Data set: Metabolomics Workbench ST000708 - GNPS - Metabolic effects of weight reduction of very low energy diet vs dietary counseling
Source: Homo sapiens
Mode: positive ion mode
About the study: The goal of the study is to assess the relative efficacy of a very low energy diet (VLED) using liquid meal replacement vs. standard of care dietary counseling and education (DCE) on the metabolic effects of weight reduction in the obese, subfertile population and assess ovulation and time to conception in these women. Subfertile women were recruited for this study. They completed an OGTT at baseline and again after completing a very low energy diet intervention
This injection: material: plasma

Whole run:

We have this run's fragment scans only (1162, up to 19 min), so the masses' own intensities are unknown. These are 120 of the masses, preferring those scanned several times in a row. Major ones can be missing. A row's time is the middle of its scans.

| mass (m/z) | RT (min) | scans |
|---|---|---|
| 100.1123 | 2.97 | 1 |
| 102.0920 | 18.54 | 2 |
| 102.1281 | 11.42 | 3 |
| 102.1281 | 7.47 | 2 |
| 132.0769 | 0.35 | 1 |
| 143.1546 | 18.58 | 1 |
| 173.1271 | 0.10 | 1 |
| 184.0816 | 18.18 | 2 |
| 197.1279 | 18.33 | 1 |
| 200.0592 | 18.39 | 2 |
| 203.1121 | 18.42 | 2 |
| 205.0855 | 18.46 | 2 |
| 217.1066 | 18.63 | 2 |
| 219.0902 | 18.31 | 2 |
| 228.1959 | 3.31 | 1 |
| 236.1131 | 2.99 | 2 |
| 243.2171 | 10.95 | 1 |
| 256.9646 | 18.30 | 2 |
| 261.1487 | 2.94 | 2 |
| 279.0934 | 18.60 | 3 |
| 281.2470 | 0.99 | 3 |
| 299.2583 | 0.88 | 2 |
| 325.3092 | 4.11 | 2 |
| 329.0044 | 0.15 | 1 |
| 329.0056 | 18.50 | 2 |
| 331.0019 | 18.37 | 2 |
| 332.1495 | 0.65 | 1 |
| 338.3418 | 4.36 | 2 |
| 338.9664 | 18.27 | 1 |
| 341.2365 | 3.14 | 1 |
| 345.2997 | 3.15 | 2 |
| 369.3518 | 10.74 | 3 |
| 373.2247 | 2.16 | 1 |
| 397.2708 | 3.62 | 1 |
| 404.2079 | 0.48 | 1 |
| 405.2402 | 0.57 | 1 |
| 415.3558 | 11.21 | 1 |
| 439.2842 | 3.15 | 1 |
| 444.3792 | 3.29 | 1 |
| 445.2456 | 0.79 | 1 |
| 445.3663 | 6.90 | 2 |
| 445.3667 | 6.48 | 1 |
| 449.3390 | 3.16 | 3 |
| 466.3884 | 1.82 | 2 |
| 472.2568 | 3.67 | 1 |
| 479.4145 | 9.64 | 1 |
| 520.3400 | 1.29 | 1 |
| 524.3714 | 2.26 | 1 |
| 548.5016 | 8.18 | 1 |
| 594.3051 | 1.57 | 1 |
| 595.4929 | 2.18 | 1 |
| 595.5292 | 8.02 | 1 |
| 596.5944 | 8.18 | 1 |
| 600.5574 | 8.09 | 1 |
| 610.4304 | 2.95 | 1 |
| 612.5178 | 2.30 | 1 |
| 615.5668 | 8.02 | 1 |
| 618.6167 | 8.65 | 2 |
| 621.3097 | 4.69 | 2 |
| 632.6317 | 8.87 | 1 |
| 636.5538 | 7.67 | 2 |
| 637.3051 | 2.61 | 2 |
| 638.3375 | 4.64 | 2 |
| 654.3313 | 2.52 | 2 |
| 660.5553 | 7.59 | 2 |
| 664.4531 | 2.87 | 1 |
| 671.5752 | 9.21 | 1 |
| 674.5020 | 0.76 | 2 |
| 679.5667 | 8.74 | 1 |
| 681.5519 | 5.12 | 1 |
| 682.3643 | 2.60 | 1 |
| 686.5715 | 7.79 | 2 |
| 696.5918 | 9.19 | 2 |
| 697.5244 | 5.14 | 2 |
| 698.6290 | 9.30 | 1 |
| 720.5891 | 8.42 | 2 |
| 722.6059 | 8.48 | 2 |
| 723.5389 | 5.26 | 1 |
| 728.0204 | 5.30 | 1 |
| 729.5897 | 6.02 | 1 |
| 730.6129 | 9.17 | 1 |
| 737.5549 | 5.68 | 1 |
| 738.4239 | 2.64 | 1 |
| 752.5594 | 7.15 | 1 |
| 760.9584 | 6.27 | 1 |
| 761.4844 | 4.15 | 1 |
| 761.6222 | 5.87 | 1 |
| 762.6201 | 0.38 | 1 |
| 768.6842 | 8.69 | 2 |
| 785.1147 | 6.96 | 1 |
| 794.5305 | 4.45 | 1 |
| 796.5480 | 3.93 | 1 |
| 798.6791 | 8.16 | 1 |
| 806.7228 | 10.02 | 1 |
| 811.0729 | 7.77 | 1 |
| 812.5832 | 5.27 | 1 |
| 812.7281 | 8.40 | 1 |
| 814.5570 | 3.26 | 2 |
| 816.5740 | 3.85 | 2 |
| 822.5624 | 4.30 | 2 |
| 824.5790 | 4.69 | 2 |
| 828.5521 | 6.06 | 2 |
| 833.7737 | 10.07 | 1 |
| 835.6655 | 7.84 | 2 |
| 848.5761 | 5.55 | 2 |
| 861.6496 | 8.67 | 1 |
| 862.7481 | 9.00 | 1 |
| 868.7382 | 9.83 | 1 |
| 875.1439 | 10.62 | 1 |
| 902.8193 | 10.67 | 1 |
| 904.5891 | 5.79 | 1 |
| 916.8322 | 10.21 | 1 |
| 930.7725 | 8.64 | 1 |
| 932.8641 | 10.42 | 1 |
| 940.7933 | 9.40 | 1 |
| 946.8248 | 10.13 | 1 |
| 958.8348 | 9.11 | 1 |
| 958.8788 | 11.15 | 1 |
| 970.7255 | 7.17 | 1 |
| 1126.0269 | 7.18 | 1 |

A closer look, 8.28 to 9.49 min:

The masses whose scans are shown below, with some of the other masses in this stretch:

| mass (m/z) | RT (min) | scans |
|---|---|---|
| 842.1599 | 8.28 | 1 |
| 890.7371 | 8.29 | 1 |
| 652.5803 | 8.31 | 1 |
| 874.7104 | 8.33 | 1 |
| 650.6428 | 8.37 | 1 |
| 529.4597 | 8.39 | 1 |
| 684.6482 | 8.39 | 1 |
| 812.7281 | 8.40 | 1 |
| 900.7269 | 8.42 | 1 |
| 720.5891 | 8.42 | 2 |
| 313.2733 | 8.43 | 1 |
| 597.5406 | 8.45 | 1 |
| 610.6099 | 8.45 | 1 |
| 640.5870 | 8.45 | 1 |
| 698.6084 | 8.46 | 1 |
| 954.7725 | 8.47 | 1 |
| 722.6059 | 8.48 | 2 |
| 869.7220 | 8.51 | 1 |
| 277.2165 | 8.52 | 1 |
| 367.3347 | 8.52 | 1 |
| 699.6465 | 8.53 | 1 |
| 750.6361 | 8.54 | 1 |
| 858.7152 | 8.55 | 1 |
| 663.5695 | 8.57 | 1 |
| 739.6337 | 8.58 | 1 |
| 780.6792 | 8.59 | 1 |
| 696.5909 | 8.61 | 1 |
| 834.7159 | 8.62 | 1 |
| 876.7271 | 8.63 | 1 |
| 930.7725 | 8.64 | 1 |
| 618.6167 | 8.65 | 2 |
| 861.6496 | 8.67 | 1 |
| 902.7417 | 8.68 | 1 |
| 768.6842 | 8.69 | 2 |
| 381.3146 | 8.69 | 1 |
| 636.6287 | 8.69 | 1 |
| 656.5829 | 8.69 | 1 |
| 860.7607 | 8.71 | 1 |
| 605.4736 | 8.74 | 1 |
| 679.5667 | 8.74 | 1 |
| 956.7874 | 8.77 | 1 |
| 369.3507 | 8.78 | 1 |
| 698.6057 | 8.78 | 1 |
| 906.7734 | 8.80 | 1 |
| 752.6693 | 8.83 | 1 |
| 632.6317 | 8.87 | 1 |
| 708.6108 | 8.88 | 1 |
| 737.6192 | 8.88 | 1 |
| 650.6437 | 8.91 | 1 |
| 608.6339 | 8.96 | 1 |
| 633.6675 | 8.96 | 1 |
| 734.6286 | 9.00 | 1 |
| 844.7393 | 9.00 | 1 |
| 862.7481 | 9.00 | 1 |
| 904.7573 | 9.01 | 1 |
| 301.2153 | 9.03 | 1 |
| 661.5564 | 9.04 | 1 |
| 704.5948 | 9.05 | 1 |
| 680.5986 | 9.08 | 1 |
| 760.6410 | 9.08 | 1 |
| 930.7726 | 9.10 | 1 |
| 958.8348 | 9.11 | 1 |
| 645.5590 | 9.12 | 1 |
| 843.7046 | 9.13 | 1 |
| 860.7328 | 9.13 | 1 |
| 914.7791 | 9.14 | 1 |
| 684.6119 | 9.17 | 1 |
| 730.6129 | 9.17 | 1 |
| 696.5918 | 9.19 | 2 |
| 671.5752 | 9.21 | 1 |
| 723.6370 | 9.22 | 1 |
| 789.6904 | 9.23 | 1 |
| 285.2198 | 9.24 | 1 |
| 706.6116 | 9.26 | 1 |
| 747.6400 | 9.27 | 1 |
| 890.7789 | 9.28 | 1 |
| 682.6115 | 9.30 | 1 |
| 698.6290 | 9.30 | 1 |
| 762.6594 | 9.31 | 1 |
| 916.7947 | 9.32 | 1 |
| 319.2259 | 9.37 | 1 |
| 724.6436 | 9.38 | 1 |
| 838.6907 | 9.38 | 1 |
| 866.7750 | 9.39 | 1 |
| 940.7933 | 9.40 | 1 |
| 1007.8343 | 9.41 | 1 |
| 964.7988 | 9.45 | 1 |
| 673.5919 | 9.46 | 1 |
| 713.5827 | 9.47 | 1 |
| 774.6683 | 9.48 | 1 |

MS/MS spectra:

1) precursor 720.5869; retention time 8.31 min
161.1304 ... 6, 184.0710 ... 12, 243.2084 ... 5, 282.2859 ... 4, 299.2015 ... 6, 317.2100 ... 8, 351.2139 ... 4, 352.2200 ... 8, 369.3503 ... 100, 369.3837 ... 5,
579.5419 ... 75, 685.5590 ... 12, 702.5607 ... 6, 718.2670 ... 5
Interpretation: Best ion formula, uncertain: C45H79NNaO4+. This ion alone may not settle the call. Estimated probability 0.84.
Peaks: 299.2015 C20H27O2+

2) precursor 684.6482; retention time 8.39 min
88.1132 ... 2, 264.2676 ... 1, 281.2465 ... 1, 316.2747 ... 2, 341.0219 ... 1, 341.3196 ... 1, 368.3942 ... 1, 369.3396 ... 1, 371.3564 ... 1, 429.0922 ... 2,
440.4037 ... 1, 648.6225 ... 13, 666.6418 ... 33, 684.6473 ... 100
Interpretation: A weak lead: Cer 42:0;O4, C42H85NO5, [M+H]+. Estimated probability 0.55.
Peaks: 88.1132 C5H14N+; 281.2465 C18H33O2+; 341.3196 C25H41+; 666.6418 C42H84NO4+ loss of H2O; 684.6473 C42H86NO5+ precursor

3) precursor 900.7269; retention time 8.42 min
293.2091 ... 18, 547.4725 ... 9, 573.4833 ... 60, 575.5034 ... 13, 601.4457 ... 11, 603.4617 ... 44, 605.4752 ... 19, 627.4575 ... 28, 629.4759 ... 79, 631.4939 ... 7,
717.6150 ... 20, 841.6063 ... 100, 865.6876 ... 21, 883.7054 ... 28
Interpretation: Ion formula C55H98NO8+; adduct and structure open. Estimated probability 0.90. Class: Glycerolipids.
Peaks: 293.2091 C18H29O3+; 547.4725 C35H63O4+; 573.4833 C37H65O4+; 575.5034 C37H67O4+; 601.4457 C37H61O6+; 603.4617 C37H63O6+; 605.4752 C37H65O6+; 627.4575 C39H63O6+; 629.4759 C39H65O6+; 631.4939 C39H67O6+; 865.6876 C55H93O7+ loss of H2O + NH3; 883.7054 C55H95O8+ loss of NH3

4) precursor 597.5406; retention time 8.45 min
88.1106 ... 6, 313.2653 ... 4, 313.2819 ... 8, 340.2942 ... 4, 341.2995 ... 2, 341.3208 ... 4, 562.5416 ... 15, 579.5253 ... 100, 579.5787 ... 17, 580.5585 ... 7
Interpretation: Best ion formula, uncertain: C37H73O5+. This ion alone may not settle the call.

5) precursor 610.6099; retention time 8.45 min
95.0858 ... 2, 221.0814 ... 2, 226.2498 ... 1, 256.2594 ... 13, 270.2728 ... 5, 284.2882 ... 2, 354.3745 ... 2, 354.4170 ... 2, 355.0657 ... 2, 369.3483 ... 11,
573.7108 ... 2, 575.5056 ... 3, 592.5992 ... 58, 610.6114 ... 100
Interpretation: A weak lead: Cer 39:0;O2, C39H79NO3, [M+H]+. This scan alone may not settle the call. Estimated probability 0.56.
Peaks: 592.5992 C39H78NO2+ loss of H2O; 610.6114 C39H80NO3+ precursor

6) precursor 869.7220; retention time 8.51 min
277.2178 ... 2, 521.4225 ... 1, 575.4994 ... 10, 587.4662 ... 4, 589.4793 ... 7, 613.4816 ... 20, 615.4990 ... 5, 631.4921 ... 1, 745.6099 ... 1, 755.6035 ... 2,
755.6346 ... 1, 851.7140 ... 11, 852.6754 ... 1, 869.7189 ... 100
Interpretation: Best ion formula, uncertain: C55H97O7+.
Peaks: 277.2178 C18H29O2+; 521.4225 C32H57O5+; 575.4994 C37H67O4+; 587.4662 C37H63O5+; 589.4793 C37H65O5+; 613.4816 C39H65O5+; 615.4990 C39H67O5+; 631.4921 C39H67O6+; 755.6346 C52H83O3+; 851.7140 C55H95O6+ loss of H2O; 869.7189 C55H97O7+ precursor

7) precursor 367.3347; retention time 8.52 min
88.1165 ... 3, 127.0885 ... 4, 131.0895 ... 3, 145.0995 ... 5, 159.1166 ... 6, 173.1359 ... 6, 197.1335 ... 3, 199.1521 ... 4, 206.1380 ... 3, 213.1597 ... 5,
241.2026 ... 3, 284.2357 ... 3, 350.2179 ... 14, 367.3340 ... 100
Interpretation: Best ion formula, uncertain: C27H43+. This scan alone may not settle the call.

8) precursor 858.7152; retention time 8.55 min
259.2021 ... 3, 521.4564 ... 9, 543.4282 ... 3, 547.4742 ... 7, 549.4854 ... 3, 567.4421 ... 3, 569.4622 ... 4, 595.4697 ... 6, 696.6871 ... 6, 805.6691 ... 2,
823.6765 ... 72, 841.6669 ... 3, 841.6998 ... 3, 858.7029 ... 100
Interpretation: Best ion formula, uncertain: C53H96NO7+. This ion alone may not settle the call. Estimated probability 0.81.
Peaks: 521.4564 C33H61O4+; 547.4742 C35H63O4+; 696.6871 C44H90NO4+; 823.6765 C53H91O6+ loss of H2O + NH3

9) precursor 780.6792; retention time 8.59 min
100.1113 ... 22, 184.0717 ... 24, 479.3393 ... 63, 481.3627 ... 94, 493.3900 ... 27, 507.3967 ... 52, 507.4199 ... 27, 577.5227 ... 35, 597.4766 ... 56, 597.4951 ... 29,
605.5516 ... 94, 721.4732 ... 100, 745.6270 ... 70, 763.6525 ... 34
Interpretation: Precursor loses NH3 to 763.6525. Low-mass fragments fit 100.1113 C6H14N+.

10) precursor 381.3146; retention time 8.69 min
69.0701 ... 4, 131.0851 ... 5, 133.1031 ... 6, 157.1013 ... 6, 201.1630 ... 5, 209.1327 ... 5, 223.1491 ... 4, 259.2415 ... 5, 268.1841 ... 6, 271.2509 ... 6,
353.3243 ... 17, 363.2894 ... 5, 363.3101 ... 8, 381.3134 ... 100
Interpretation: Low-mass fragments fit 157.1013 C12H13+, 131.0851 C10H11+, 69.0701 C5H9+.

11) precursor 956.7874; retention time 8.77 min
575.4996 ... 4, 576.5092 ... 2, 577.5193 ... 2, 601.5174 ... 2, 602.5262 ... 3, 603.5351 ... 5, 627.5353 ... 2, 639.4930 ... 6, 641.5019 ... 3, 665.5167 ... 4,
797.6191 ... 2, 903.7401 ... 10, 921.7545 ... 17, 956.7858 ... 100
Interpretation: Best ion formula, uncertain: C57H107NNaO8+. This ion alone may not settle the call. Estimated probability 0.76.
Peaks: 576.5092 C38H67NNaO+; 639.4930 C39H68NaO5+; 641.5019 C37H69O8+; 956.7858 C57H107NNaO8+ precursor

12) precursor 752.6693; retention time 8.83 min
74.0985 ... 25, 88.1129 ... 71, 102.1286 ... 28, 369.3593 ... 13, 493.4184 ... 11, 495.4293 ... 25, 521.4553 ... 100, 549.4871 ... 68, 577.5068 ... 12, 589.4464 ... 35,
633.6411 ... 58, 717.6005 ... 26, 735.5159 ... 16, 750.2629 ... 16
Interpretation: Low-mass fragments fit 102.1286 C6H16N+, 88.1129 C5H14N+.

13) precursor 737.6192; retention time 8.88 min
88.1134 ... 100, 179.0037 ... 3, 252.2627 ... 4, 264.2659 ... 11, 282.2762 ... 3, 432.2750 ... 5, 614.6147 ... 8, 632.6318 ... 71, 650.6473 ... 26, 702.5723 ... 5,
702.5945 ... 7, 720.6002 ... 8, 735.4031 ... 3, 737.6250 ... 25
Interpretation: Best ion formula, uncertain: C47H81N2O4+. This ion alone may not settle the call.

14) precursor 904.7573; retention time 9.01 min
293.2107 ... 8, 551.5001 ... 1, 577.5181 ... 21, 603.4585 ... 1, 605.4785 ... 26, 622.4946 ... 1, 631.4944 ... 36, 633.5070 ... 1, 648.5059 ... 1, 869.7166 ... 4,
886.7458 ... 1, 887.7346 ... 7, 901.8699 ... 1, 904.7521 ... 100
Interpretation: Best ion formula, uncertain: C55H102NO8+.
Peaks: 293.2107 C18H29O3+; 577.5181 C37H69O4+; 605.4785 C37H65O6+; 631.4944 C39H67O6+; 869.7166 C55H97O7+ loss of H2O + NH3; 887.7346 C55H99O8+ loss of NH3; 904.7521 C55H102NO8+ precursor

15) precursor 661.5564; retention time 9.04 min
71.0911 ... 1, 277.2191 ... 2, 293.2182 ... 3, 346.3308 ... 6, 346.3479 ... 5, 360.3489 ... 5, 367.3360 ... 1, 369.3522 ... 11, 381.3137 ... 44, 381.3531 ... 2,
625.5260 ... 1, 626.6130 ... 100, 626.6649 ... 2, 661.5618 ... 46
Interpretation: Best ion formula, uncertain: C45H73O3+.

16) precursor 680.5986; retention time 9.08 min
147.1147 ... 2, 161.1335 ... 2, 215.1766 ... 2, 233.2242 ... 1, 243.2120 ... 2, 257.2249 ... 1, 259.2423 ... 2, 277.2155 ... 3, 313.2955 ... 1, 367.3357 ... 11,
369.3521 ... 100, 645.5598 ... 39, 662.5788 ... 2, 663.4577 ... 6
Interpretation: Ion C45H78NO3+, likely [M+NH4]+ of C45H74O3; structure open. Estimated probability 0.98. Class: Steroids and steroid derivatives.
Peaks: 367.3357 C27H43+; 369.3521 C27H45+; 645.5598 C45H73O2+ loss of H2O + NH3

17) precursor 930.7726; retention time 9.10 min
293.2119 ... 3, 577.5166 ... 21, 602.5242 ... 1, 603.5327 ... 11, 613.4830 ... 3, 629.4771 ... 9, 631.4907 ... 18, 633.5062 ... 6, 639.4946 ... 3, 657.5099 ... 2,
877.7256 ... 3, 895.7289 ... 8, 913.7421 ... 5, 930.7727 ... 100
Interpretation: Best ion formula, uncertain: C57H104NO8+.
Peaks: 293.2119 C18H29O3+; 577.5166 C37H69O4+; 603.5327 C39H71O4+; 613.4830 C39H65O5+; 629.4771 C39H65O6+; 631.4907 C39H67O6+; 633.5062 C39H69O6+; 657.5099 C41H69O6+; 877.7256 C57H97O6+ loss of 2 H2O + NH3; 913.7421 C57H101O8+ loss of NH3; 930.7727 C57H104NO8+ precursor

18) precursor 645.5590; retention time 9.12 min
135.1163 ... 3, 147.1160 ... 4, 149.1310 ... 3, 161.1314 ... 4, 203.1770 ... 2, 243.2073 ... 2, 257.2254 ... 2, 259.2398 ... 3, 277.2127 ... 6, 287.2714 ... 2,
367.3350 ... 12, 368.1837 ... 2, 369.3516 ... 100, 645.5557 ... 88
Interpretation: Appears at about the same time as scan 16, and the two masses fit one molecule, C45H74O3, as [M+NH4]+ there and [M+H-H2O]+ here. Without that clue: A weak lead: CE 18:4, C45H72O2, [M+H]+. Estimated probability 0.60.
Peaks: 161.1314 C12H17+; 367.3350 C27H43+; 369.3516 C27H45+; 645.5557 C45H73O2+ precursor

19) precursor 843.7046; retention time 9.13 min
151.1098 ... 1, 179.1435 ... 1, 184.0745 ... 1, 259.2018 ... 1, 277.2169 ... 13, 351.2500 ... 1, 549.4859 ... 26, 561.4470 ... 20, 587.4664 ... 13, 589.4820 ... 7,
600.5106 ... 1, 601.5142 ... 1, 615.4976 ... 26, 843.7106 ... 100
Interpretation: Ion formula C53H95O7+; adduct and structure open. This ion alone may not settle the call. Estimated probability 0.92.
Peaks: 277.2169 C18H29O2+; 549.4859 C35H65O4+; 561.4470 C35H61O5+; 587.4664 C37H63O5+; 589.4820 C37H65O5+; 615.4976 C39H67O5+; 843.7106 C53H95O7+ precursor

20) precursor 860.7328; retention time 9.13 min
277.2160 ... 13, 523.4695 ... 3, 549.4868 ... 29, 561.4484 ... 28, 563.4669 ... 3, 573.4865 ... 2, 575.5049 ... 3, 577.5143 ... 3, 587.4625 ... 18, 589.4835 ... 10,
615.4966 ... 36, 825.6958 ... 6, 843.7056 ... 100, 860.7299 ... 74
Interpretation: Best ion formula, uncertain: C53H98NO7+.
Peaks: 277.2160 C18H29O2+; 549.4868 C35H65O4+; 561.4484 C35H61O5+; 587.4625 C37H63O5+; 589.4835 C37H65O5+; 615.4966 C39H67O5+; 825.6958 C53H93O6+ loss of H2O + NH3; 843.7056 C53H95O7+ loss of NH3; 860.7299 C53H98NO7+ precursor

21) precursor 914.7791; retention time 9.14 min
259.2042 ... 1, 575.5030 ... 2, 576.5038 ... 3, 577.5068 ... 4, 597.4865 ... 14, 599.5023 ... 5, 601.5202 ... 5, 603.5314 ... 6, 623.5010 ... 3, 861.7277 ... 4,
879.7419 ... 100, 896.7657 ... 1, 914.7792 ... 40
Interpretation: Ion C57H104NO7+, likely [M+NH4]+ of C57H100O7; structure open. Estimated probability 0.98. Class: Glycerolipids.
Peaks: 597.4865 C39H65O4+; 599.5023 C39H67O4+; 601.5202 C39H69O4+; 603.5314 C39H71O4+; 879.7419 C57H99O6+ loss of H2O + NH3; 914.7792 C57H104NO7+ precursor

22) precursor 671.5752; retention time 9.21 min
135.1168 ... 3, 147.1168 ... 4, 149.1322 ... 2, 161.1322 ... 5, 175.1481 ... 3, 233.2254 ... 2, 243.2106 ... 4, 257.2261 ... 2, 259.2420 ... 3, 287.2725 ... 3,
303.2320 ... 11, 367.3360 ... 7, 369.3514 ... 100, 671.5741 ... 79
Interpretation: Probably CE 20:5, C47H74O2, as [M+H]+. Estimated probability 0.75.
Peaks: 147.1168 C11H15+; 161.1322 C12H17+; 303.2320 C20H31O2+; 367.3360 C27H43+; 369.3514 C27H45+; 671.5741 C47H75O2+ precursor

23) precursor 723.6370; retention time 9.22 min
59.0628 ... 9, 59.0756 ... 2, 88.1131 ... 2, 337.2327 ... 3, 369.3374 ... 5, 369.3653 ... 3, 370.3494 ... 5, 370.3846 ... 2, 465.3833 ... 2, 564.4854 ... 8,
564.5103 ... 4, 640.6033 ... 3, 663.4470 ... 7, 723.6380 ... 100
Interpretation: Best ion formula, uncertain: C47H83N2O3+. This ion alone may not settle the call.

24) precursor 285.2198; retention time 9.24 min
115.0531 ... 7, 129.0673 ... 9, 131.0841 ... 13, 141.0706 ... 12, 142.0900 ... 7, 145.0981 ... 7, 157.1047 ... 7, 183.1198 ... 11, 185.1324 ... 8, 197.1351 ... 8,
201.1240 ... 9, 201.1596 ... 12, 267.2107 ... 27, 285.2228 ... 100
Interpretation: Best ion formula, uncertain: C20H29O+.

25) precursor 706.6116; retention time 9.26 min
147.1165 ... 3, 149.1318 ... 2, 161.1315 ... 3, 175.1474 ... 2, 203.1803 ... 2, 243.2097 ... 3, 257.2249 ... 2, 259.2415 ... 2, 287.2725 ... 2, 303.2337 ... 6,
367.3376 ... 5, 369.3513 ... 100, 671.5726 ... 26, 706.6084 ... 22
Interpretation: [M+NH4]+ of CE 20:4;O, C47H76O3. Estimated probability 0.99.
Peaks: 303.2337 C20H31O2+; 367.3376 C27H43+; 369.3513 C27H45+; 671.5726 C47H75O2+ loss of H2O + NH3; 706.6084 C47H80NO3+ precursor

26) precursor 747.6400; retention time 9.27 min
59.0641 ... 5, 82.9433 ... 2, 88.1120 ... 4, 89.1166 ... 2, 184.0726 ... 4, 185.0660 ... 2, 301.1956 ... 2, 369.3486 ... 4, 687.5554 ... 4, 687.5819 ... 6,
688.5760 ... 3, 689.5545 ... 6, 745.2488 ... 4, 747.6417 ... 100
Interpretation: Level 3: SM 37:0;O2 | C42H87N2O6P | [M+H]+.
Peaks: 88.1120 C5H14N+; 184.0726 C5H15NO4P+; 369.3486 C22H45N2O2+; 687.5819 C39H80N2O5P+ loss of C3H8O; 689.5545 C38H78N2O6P+ loss of C4H10; 747.6417 C42H88N2O6P+ precursor

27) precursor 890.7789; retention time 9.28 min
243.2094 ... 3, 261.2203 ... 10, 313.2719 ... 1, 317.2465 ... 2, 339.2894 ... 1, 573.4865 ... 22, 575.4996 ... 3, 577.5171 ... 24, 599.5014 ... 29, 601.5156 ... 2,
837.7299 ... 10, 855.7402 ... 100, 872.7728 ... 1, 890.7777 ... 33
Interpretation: Ion C55H104NO7+, likely [M+NH4]+ of C55H100O7; structure open. Estimated probability 0.99. Class: Glycerolipids.
Peaks: 261.2203 C18H29O+; 573.4865 C37H65O4+; 577.5171 C37H69O4+; 837.7299 C55H97O5+ loss of 2 H2O + NH3; 855.7402 C55H99O6+ loss of H2O + NH3; 890.7777 C55H104NO7+ precursor

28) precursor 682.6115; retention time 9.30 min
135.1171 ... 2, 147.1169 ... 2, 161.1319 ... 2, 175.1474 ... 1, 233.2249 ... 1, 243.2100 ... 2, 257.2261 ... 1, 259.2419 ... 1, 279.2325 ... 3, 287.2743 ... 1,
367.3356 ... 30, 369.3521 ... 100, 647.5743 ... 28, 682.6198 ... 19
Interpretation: [M+NH4]+ of CE 18:2;O, C45H76O3. Estimated probability 0.96.
Peaks: 367.3356 C27H43+; 369.3521 C27H45+; 647.5743 C45H75O2+ loss of H2O + NH3; 682.6198 C45H80NO3+ precursor

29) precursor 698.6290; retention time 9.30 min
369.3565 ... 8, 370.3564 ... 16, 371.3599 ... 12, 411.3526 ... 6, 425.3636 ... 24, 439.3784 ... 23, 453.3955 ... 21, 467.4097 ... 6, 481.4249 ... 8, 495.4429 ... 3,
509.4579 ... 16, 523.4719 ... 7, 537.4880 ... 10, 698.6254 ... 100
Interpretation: triacylglycerol; TG 39:0; C42H80O6; [M+NH4]+.
Peaks: 425.3636 C26H49O4+; 439.3784 C27H51O4+; 453.3955 C28H53O4+; 467.4097 C29H55O4+; 481.4249 C30H57O4+; 495.4429 C31H59O4+; 509.4579 C32H61O4+; 523.4719 C33H63O4+; 537.4880 C34H65O4+; 698.6254 C42H84NO6+ precursor

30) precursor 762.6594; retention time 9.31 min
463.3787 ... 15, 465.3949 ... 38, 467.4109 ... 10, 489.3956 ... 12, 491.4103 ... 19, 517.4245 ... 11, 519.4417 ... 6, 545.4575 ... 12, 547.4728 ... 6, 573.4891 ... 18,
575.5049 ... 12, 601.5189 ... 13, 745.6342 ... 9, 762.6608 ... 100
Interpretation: [M+NH4]+ of TG 44:3, C47H84O6 (rule-based lipid annotation).
Peaks: 463.3787 C29H51O4+; 465.3949 C29H53O4+; 467.4109 C29H55O4+; 489.3956 C31H53O4+; 491.4103 C31H55O4+; 517.4245 C33H57O4+; 519.4417 C33H59O4+; 545.4575 C35H61O4+; 547.4728 C35H63O4+; 573.4891 C37H65O4+; 575.5049 C37H67O4+; 601.5189 C39H69O4+; 745.6342 C47H85O6+ loss of NH3; 762.6608 C47H88NO6+ precursor

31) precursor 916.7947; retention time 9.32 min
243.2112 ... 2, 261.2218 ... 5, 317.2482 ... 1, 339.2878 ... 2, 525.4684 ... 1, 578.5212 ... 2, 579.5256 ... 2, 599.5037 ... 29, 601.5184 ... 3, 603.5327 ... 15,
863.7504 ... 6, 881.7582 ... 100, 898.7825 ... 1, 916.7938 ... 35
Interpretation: Best ion formula, uncertain: C57H106NO7+.
Peaks: 261.2218 C18H29O+; 599.5037 C39H67O4+; 603.5327 C39H71O4+; 863.7504 C57H99O5+ loss of 2 H2O + NH3; 881.7582 C57H101O6+ loss of H2O + NH3; 916.7938 C57H106NO7+ precursor

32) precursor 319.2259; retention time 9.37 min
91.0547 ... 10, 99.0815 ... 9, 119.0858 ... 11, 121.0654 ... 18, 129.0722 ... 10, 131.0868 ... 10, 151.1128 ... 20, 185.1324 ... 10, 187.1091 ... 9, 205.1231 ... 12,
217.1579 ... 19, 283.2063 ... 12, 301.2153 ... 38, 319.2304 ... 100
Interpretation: Precursor loses H2O to 301.2153, 2 H2O to 283.2063. Low-mass fragments fit 121.0654 C8H9O+, 119.0858 C9H11+, 99.0815 C6H11O+, 91.0547 C7H7+. Often a marker: 91.0547 (benzyl or tropylium); isomers are possible.

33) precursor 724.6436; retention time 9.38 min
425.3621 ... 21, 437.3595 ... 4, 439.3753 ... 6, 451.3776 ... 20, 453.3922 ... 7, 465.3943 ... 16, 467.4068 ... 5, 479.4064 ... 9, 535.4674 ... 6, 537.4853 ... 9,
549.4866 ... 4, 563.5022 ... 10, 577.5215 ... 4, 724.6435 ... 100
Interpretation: Lipid: TG 41:1 (C44H82O6, [M+NH4]+).
Peaks: 425.3621 C26H49O4+; 437.3595 C27H49O4+; 439.3753 C27H51O4+; 451.3776 C28H51O4+; 453.3922 C28H53O4+; 465.3943 C29H53O4+; 467.4068 C29H55O4+; 479.4064 C30H55O4+; 537.4853 C34H65O4+; 549.4866 C35H65O4+; 563.5022 C36H67O4+; 577.5215 C37H69O4+; 724.6435 C44H86NO6+ precursor

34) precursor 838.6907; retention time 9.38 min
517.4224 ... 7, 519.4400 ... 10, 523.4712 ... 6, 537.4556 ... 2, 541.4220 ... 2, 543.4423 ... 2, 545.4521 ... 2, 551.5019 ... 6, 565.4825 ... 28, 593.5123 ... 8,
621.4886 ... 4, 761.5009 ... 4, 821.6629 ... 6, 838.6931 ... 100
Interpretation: [M+NH4]+ of TG 50:7, C53H88O6 (rule-based lipid annotation).
Peaks: 517.4224 C33H57O4+; 519.4400 C33H59O4+; 523.4712 C33H63O4+; 541.4220 C35H57O4+; 543.4423 C35H59O4+; 551.5019 C35H67O4+; 565.4825 C35H65O5+; 593.5123 C37H69O5+; 621.4886 C41H65O4+; 821.6629 C53H89O6+ loss of NH3; 838.6931 C53H92NO6+ precursor

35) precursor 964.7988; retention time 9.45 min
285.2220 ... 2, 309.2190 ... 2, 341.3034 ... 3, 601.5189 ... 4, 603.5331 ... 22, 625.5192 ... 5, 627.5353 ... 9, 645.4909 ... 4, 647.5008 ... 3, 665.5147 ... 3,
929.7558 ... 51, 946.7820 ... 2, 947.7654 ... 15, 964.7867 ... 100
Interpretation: Best ion formula, uncertain: C61H106NO7+.
Peaks: 309.2190 C22H29O+; 341.3034 C21H41O3+; 601.5189 C39H69O4+; 603.5331 C39H71O4+; 625.5192 C41H69O4+; 627.5353 C41H71O4+; 647.5008 C43H67O4+; 665.5147 C43H69O5+; 929.7558 C61H101O6+ loss of H2O + NH3; 947.7654 C61H103O7+ loss of NH3; 964.7867 C61H106NO7+ precursor

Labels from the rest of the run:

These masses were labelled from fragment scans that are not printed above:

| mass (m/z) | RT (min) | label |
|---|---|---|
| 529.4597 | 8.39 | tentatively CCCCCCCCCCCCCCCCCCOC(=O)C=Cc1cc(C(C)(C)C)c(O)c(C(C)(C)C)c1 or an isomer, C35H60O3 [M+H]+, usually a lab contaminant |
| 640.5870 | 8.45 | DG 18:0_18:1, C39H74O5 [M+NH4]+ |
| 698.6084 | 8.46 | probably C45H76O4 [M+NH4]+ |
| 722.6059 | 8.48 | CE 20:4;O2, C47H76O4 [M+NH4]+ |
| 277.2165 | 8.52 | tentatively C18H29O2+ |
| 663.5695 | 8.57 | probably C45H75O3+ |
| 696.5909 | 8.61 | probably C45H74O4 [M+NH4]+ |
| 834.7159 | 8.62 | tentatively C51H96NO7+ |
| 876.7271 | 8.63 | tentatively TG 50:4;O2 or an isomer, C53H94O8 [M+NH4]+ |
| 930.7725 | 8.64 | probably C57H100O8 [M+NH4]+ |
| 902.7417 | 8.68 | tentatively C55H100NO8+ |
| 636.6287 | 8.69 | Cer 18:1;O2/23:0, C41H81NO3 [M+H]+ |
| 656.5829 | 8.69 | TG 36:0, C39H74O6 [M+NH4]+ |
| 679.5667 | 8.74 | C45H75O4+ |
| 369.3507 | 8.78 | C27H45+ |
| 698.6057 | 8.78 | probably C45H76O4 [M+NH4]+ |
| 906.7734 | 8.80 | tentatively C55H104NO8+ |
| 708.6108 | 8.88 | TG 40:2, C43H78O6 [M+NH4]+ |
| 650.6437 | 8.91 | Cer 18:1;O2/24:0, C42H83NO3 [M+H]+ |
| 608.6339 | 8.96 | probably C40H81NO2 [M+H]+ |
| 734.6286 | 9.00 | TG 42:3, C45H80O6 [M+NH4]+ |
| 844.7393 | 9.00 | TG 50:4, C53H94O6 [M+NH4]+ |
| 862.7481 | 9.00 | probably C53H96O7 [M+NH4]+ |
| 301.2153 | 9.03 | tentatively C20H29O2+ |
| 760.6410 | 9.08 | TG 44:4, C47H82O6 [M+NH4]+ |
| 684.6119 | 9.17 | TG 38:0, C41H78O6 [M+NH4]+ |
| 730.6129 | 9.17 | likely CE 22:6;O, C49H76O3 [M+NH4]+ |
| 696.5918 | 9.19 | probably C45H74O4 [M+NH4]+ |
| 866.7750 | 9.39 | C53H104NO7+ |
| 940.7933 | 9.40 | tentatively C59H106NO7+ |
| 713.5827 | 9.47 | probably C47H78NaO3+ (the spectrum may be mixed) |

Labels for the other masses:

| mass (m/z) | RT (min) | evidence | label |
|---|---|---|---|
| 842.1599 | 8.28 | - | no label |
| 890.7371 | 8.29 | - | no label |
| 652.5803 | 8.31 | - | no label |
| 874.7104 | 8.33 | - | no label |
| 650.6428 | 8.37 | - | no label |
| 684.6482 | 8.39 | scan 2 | tentatively Cer 42:0;O4, C42H85NO5 [M+H]+ |
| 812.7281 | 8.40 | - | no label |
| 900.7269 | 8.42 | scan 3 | C55H98NO8+ |
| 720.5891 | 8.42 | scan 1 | tentatively C45H79NNaO4+ |
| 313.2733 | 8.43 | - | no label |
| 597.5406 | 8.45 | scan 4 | tentatively C37H73O5+ |
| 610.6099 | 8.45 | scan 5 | tentatively Cer 39:0;O2, C39H79NO3 [M+H]+ |
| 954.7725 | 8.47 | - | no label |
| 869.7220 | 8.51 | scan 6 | tentatively C55H97O7+ |
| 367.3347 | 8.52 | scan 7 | tentatively C27H43+ |
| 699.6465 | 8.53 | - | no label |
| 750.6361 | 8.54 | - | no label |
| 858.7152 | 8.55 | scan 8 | tentatively C53H96NO7+ |
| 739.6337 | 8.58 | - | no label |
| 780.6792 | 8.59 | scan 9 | no label |
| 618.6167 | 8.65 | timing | probably [M+H-H2O]+ of the molecule that gives 636.6287 (Cer 18:1;O2/23:0) |
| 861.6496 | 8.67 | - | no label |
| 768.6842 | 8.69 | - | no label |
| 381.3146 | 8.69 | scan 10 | no label |
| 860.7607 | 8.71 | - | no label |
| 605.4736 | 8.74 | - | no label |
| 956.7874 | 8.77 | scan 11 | tentatively C57H107NNaO8+ |
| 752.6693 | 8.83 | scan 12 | no label |
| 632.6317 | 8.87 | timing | probably [M+H-H2O]+ of the molecule that gives 650.6437 (Cer 18:1;O2/24:0) |
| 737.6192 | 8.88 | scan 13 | tentatively C47H81N2O4+ |
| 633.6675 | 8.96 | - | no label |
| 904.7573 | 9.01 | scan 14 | tentatively C55H102NO8+ |
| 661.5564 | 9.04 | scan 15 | tentatively C45H73O3+ |
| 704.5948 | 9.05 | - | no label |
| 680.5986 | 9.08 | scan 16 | probably C45H74O3 [M+NH4]+ |
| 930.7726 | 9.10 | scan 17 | tentatively C57H104NO8+ |
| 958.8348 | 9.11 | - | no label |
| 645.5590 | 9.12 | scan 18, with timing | tentatively CE 18:4, C45H72O2 [M+H]+, though it may just be [M+H-H2O]+ of the molecule that gives 680.5986 (C45H74O3) |
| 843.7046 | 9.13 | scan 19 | probably C53H95O7+ |
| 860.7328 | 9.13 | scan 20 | tentatively C53H98NO7+ |
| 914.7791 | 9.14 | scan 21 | probably C57H100O7 [M+NH4]+ |
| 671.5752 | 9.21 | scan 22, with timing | likely CE 20:5, C47H74O2 [M+H]+, though it may just be [M+H-H2O]+ of the molecule that gives 706.6116 (CE 20:4;O) |
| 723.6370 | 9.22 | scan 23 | tentatively C47H83N2O3+ |
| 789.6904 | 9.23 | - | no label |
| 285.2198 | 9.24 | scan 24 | tentatively C20H29O+ |
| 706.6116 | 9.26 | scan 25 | CE 20:4;O, C47H76O3 [M+NH4]+ |
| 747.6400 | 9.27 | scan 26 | SM 37:0;O2, C42H87N2O6P [M+H]+ |
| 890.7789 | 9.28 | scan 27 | probably C55H100O7 [M+NH4]+ |
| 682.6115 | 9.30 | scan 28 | CE 18:2;O, C45H76O3 [M+NH4]+ |
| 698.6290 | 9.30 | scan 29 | TG 39:0, C42H80O6 [M+NH4]+ |
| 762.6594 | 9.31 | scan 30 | TG 44:3, C47H84O6 [M+NH4]+ |
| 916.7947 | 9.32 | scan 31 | tentatively C57H106NO7+ |
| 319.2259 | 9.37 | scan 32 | no label |
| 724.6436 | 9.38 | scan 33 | TG 41:1, C44H82O6 [M+NH4]+ |
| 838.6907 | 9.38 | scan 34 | TG 50:7, C53H88O6 [M+NH4]+ |
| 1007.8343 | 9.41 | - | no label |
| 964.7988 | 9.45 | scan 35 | tentatively C61H106NO7+ |
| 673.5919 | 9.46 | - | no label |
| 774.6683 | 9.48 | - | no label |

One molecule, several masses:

- At 8.69 min, 2 masses probably come from one molecule, Cer 18:1;O2/23:0 (C41H81NO3): 636.6287 [M+H]+ and 618.6167 [M+H-H2O]+.
- At 8.91 min, 2 masses probably come from one molecule, Cer 18:1;O2/24:0 (C42H83NO3): 650.6437 [M+H]+ and 632.6317 [M+H-H2O]+.